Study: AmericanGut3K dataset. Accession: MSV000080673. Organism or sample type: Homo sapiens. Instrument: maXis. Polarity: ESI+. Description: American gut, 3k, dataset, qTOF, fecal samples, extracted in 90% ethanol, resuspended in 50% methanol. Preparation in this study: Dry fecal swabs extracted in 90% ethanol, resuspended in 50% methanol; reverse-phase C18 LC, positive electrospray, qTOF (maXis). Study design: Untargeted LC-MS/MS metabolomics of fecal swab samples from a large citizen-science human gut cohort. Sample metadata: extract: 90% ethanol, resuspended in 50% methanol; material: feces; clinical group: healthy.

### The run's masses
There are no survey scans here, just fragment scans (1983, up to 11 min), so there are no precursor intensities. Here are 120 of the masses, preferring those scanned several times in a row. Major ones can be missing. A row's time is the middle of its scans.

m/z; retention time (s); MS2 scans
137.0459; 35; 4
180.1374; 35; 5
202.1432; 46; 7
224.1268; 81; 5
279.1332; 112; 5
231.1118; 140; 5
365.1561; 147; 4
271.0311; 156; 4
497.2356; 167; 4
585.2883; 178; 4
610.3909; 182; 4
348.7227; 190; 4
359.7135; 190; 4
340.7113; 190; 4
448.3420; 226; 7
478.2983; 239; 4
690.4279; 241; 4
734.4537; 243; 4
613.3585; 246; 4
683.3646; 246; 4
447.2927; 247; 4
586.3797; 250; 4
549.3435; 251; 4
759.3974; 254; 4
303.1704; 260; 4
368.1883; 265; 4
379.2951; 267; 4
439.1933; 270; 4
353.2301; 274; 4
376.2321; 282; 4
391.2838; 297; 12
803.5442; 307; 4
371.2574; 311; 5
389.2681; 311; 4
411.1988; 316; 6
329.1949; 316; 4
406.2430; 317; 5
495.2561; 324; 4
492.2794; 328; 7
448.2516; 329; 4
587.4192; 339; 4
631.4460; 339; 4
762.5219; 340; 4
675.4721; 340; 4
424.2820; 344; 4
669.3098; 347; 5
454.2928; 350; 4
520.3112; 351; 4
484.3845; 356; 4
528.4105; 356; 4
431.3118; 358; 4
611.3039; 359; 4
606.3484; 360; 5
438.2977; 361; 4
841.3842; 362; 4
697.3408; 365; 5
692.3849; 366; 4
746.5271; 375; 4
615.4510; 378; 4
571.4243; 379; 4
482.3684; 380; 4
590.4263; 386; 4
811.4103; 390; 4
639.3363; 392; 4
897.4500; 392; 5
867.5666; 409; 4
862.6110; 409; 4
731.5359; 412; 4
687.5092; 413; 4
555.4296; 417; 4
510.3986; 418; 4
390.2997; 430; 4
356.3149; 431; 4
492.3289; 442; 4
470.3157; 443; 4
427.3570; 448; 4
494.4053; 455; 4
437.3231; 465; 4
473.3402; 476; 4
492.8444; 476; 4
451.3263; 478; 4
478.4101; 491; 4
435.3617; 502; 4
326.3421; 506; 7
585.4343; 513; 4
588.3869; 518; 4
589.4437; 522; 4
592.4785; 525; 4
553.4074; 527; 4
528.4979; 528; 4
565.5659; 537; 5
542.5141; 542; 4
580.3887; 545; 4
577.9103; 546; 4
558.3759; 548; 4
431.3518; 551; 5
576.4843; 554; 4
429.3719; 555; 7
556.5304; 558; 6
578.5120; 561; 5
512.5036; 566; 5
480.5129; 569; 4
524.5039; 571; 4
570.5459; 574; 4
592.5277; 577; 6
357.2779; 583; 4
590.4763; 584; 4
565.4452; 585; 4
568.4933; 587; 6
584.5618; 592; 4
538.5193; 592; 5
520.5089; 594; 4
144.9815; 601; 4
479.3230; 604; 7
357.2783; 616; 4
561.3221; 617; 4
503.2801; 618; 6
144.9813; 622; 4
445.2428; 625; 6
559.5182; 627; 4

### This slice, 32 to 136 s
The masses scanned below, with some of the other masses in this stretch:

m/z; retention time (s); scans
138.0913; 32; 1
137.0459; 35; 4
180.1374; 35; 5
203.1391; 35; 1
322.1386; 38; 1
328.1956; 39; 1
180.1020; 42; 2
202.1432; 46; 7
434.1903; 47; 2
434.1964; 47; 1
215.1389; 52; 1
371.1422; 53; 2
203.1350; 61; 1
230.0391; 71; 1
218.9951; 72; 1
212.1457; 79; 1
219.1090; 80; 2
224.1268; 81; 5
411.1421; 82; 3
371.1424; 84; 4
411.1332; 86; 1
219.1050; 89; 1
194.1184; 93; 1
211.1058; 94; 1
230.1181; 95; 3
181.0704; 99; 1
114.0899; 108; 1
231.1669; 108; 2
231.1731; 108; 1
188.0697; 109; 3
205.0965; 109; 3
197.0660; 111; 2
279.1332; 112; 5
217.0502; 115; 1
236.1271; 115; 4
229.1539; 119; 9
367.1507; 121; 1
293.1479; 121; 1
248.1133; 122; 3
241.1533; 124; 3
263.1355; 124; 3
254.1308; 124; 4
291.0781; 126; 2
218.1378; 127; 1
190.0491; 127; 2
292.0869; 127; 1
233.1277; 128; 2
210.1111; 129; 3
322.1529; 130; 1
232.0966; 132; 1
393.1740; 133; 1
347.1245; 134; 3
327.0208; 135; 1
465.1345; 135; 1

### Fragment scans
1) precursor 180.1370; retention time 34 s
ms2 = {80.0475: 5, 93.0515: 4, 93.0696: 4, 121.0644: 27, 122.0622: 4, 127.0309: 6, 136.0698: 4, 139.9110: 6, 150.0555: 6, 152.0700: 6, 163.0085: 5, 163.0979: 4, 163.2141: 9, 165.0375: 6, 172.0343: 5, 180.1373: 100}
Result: Ion formula probably C11H18NO+. This scan alone may not settle the call.

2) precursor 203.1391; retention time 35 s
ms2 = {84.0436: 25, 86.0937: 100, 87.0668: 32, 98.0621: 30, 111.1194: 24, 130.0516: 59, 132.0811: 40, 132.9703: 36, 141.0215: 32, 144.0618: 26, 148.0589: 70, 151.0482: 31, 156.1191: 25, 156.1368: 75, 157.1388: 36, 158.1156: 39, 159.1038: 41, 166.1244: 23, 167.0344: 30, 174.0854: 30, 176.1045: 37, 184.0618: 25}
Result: Ion formula probably C9H19N2O3+. Much of the strong signal is not assigned to this ion.

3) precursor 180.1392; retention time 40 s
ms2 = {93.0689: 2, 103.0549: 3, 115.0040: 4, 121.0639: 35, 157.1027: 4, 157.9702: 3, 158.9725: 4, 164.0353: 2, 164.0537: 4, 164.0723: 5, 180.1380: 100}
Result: Ion formula C11H18NO+; adduct and structure open.
Peak assignments:
m/z 180.1380 C11H18NO+ precursor
m/z 121.0639 C8H9O+
m/z 93.0689 C7H9+

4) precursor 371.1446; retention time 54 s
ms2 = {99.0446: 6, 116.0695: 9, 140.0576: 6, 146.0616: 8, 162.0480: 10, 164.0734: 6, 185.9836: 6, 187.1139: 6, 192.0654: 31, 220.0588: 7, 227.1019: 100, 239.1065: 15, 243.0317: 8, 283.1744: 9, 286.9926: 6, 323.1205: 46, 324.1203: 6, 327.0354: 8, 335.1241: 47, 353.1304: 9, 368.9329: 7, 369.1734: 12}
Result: Ion formula probably C16H23N2O8+. This scan alone may not settle the call.
Peak assignments:
m/z 335.1241 C16H19N2O6+
m/z 323.1205 C15H19N2O6+
m/z 227.1019 C10H15N2O4+
m/z 220.0588 C11H10NO4+
m/z 192.0654 C10H10NO3+
m/z 116.0695 C5H10NO2+
m/z 99.0446 C5H7O2+

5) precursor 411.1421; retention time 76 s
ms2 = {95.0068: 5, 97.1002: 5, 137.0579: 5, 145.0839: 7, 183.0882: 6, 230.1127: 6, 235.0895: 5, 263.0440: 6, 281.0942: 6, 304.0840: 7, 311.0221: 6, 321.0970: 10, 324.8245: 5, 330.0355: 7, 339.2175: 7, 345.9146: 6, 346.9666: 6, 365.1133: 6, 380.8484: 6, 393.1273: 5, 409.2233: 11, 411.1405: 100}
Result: Ion formula probably C21H24NaO7+.

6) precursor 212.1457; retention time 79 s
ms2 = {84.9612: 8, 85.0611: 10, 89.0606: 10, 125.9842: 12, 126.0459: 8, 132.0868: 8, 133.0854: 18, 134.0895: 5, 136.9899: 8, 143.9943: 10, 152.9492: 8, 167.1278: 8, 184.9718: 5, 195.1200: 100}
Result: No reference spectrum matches. Candidate ion formulas, none certain: C12H22NS+ 0.30.

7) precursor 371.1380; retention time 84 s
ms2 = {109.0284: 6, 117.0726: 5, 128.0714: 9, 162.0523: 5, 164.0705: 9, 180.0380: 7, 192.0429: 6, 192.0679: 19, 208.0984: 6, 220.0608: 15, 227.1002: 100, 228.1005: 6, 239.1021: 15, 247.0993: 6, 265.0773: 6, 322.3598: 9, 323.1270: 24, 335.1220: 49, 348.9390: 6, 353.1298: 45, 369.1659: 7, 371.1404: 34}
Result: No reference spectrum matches. No formula scored well. Fragments with one fitting formula: 109.0284 C6H5O2+.

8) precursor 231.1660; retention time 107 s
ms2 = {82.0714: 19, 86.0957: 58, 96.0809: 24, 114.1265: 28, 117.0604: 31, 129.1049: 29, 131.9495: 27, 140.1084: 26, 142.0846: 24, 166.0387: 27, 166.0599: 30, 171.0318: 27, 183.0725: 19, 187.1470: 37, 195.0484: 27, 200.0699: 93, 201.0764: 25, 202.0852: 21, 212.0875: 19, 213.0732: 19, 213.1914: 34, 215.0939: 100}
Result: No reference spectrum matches. No formula scored well.

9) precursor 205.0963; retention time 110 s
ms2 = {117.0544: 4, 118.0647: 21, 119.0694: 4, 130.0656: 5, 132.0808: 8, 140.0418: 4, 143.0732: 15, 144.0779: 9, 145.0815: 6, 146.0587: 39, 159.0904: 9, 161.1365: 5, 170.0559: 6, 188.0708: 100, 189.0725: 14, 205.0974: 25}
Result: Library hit: Tryptophan; C11H12N2O2; [M+H]+; NC(Cc1c[nH]c2ccccc12)C(=O)O. The isomer O=C(O)CNCc1c[nH]c2ccccc12 fits about as well.
Peak assignments:
m/z 205.0974 C11H13N2O2+ precursor
m/z 188.0708 C11H10NO2+
m/z 159.0904 C10H11N2+
m/z 146.0587 C9H8NO+
m/z 143.0732 C10H9N+•
m/z 132.0808 C9H10N+
m/z 130.0656 C9H8N+
m/z 118.0647 C8H8N+

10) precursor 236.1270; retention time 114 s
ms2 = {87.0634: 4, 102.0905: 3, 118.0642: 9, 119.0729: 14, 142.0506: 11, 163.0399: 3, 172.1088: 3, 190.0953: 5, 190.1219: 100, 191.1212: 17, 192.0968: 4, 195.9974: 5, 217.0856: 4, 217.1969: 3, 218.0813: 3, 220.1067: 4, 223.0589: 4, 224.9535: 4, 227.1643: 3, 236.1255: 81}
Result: Likely formula C13H17NO3 ([M+H]+, ion C13H18NO3+). This scan alone may not settle the call.
Ranked candidates for C13H17NO3 [M+H]+:
CC(=O)C(C)NC(Cc1ccccc1)C(=O)O (in silico), p=17%
something else, p=83%
Peak assignments:
m/z 236.1255 C13H18NO3+ precursor
m/z 190.1219 C12H16NO+
m/z 119.0729 C8H9N+•
m/z 118.0642 C8H8N+

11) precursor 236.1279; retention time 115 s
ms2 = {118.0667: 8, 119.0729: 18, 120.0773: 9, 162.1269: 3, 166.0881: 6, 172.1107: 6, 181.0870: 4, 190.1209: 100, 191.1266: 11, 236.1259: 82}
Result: Likely formula C13H17NO3 ([M+H]+, ion C13H18NO3+).
Ranked candidates for C13H17NO3 [M+H]+:
CC(=O)C(C)NC(Cc1ccccc1)C(=O)O (in silico), p=19%
something else, p=81%
Peak assignments:
m/z 236.1259 C13H18NO3+ precursor
m/z 190.1209 C12H16NO+
m/z 172.1107 C12H14N+
m/z 119.0729 C8H9N+•

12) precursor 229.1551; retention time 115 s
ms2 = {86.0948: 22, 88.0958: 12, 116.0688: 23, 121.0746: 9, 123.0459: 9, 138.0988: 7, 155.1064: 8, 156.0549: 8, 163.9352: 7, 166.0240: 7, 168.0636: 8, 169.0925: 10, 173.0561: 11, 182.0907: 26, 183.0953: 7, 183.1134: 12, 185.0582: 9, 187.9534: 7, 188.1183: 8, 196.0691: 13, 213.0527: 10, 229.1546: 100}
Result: Ion formula C11H21N2O3+; adduct and structure open. This scan alone may not settle the call.

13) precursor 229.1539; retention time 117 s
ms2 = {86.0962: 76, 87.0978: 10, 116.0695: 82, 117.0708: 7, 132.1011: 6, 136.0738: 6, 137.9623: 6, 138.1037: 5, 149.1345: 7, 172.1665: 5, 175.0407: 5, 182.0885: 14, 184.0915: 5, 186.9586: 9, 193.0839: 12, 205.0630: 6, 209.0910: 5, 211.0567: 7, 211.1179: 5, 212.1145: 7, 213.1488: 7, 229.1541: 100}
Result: Likely formula C11H20N2O3 ([M+H]+, ion C11H21N2O3+).
Ranked candidates for C11H20N2O3 [M+H]+:
H-Ile-Pro-OH, CCC(C)C(N)C(=O)N1CCCC1C(=O)O, p=15%
Leucylproline, CC(C)CC(N)C(=O)N1CCCC1C(=O)O, p=12%
something else, p=73%
Peak assignments:
m/z 229.1541 C11H21N2O3+ precursor
m/z 132.1011 C6H14NO2+
m/z 116.0695 C5H10NO2+
m/z 86.0962 C5H12N+

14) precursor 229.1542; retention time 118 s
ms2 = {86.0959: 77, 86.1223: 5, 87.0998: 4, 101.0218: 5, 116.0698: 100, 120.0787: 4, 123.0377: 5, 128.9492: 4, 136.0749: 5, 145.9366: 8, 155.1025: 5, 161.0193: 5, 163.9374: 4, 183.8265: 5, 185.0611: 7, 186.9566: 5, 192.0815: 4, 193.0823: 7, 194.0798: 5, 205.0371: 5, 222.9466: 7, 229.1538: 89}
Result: Likely formula C11H20N2O3 ([M+H]+, ion C11H21N2O3+).
Ranked candidates for C11H20N2O3 [M+H]+:
H-Ile-Pro-OH, CCC(C)C(N)C(=O)N1CCCC1C(=O)O, p=19%
Leucylproline, CC(C)CC(N)C(=O)N1CCCC1C(=O)O, p=9%
something else, p=72%
Peak assignments:
m/z 229.1538 C11H21N2O3+ precursor
m/z 136.0749 C8H10NO+
m/z 116.0698 C5H10NO2+
m/z 86.0959 C5H12N+

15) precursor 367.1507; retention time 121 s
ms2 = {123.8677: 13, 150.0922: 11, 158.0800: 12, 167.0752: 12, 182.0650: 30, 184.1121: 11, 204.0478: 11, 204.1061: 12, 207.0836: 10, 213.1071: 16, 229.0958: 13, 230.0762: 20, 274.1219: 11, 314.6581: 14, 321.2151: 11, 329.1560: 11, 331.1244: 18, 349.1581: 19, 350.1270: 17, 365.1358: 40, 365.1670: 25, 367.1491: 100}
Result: Ion formula probably C17H23N2O7+. This scan alone may not settle the call.

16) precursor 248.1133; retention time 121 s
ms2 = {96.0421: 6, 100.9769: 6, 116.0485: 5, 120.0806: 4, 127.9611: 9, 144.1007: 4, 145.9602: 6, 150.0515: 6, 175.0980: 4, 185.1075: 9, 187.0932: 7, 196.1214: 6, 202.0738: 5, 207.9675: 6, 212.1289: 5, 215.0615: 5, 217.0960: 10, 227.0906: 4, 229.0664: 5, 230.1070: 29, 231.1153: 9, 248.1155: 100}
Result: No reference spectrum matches. No formula scored well. Fragments with one fitting formula: 116.0485 C8H6N+.

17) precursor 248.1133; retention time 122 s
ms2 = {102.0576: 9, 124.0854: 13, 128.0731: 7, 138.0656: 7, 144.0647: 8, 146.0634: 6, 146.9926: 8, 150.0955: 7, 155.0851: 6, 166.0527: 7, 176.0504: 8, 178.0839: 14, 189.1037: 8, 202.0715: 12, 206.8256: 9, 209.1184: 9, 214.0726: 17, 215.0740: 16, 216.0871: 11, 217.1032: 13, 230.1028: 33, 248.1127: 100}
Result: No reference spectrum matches. No formula scored well. Precursor loses H2O to 230.1028, CH4O to 216.0871, C2H6O to 202.0715. Fragments with one fitting formula: 144.0647 C6H10NO3+.

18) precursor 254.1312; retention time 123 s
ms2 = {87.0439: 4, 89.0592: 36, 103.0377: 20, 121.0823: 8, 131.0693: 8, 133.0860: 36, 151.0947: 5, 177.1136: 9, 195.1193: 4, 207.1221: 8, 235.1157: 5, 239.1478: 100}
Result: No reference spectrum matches. No formula scored well.

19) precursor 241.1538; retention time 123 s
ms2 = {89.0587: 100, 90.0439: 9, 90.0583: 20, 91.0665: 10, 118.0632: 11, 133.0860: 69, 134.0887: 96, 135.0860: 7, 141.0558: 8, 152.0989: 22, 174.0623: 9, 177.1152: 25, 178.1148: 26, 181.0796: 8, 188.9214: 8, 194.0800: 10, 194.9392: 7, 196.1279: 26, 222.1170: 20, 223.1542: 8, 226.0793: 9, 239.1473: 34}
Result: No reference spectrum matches. No formula scored well. Fragments with one fitting formula: 133.0860 C6H13O3+, 89.0587 C4H9O2+.

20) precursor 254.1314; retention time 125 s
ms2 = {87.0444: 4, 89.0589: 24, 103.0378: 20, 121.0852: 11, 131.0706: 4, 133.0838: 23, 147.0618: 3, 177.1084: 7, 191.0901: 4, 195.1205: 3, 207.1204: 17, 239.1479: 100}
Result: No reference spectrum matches. No formula scored well.

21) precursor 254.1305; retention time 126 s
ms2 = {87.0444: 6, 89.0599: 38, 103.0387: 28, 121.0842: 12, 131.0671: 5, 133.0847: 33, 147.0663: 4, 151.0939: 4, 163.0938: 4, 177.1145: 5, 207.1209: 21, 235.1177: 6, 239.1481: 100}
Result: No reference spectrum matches. No formula scored well.

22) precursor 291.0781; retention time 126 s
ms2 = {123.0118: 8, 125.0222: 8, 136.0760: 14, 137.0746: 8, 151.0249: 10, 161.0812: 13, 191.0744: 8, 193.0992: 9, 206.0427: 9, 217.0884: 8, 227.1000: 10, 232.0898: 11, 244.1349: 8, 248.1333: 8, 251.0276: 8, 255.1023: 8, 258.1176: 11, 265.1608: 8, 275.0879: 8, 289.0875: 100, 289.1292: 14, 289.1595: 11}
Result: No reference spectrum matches. No formula scored well. Fragments with one fitting formula: 136.0760 C8H10NO+.

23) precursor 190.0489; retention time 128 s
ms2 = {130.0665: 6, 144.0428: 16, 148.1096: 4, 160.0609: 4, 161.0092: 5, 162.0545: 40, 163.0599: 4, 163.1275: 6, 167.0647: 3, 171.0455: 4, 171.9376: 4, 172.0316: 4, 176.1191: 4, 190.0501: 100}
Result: [M+H]+ of C10H7NO3; best candidate, uncertain: Kynurenic acid, O=C(O)c1cc(=O)c2ccccc2[nH]1. This scan alone may not settle the call.
Ranked candidates for C10H7NO3 [M+H]+:
Kynurenic acid, O=C(O)c1cc(=O)c2ccccc2[nH]1, p=60%
8-hydroxy-2-quinolinecarboxylic acid, O=C(O)c1ccc2cccc(O)c2n1, p=5%
something else, p=35%
Peak assignments:
m/z 190.0501 C10H8NO3+ precursor
m/z 162.0545 C9H8NO2+
m/z 144.0428 C9H6NO+

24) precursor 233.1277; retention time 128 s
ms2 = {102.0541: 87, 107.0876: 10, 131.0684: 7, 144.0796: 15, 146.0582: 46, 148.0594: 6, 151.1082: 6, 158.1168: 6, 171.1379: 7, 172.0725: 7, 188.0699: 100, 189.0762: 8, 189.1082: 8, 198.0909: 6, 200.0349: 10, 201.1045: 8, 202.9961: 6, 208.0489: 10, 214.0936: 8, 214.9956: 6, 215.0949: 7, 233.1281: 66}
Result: Likely formula C13H16N2O2 ([M+H]+, ion C13H17N2O2+). This scan alone may not settle the call.
Ranked candidates for C13H16N2O2 [M+H]+:
2-(dimethylamino)-3-(1H-indol-3-yl)propanoic acid, CN(C)C(Cc1c[nH]c2ccccc12)C(=O)O, p=48%
something else, p=52%
Peak assignments:
m/z 233.1281 C13H17N2O2+ precursor
m/z 198.0909 C13H12NO+
m/z 188.0699 C11H10NO2+
m/z 144.0796 C10H10N+
m/z 102.0541 C4H8NO2+

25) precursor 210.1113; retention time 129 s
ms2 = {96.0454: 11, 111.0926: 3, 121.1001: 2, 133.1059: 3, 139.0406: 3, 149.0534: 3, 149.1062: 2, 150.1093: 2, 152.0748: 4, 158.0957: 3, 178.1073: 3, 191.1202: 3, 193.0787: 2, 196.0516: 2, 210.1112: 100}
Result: Ion formula probably C11H16NO3+. This scan alone may not settle the call.

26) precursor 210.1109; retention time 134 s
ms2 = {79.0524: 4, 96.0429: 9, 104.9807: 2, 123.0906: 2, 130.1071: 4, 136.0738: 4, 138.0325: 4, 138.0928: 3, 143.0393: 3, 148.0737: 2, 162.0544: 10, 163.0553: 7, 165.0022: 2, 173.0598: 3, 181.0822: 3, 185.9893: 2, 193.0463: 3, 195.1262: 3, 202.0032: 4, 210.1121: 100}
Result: Ion formula probably C11H16NO3+. This scan alone may not settle the call.

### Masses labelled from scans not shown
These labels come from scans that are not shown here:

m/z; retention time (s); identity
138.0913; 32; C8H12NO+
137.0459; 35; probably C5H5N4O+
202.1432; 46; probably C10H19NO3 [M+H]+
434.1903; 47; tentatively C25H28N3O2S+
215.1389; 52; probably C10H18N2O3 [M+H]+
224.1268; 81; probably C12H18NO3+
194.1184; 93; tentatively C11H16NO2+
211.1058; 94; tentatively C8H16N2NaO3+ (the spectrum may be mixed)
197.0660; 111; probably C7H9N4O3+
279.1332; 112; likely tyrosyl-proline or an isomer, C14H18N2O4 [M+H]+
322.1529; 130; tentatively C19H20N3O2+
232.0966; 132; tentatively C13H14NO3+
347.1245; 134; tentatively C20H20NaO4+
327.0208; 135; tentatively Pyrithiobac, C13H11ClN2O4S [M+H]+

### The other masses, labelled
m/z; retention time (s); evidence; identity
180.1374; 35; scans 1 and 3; tentatively C11H18NO+
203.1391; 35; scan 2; tentatively C9H19N2O3+ (the spectrum may be mixed)
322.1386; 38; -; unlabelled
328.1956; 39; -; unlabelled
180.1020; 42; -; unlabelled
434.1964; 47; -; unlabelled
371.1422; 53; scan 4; tentatively C16H23N2O8+
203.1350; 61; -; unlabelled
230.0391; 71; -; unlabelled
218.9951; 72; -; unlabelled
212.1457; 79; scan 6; unlabelled
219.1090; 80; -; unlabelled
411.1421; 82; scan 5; tentatively C21H24NaO7+
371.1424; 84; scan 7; unlabelled
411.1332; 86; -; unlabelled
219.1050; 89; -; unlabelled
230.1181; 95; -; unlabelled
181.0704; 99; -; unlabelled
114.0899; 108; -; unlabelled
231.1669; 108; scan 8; unlabelled
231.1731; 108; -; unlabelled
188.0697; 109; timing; probably [M+H-NH3]+ of the molecule that gives 205.0965 (putatively Tryptophan or an isomer)
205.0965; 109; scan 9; putatively Tryptophan or an isomer, C11H12N2O2 [M+H]+
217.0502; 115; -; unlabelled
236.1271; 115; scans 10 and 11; probably C13H17NO3 [M+H]+
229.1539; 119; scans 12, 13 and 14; probably C11H20N2O3 [M+H]+
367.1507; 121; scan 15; tentatively C17H23N2O7+
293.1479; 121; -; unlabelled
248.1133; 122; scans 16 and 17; unlabelled
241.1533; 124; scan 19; unlabelled
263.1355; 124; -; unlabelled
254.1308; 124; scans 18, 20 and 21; unlabelled
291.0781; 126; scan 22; unlabelled
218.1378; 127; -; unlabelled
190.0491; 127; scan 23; tentatively Kynurenic acid, C10H7NO3 [M+H]+
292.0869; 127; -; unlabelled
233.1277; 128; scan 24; probably C13H16N2O2 [M+H]+
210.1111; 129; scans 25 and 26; tentatively C11H16NO3+
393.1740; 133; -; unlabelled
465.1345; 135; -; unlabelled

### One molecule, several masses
- At 109 s, 2 masses probably come from one molecule, putatively Tryptophan or an isomer (C11H12N2O2): 205.0965 [M+H]+ and 188.0697 [M+H-NH3]+.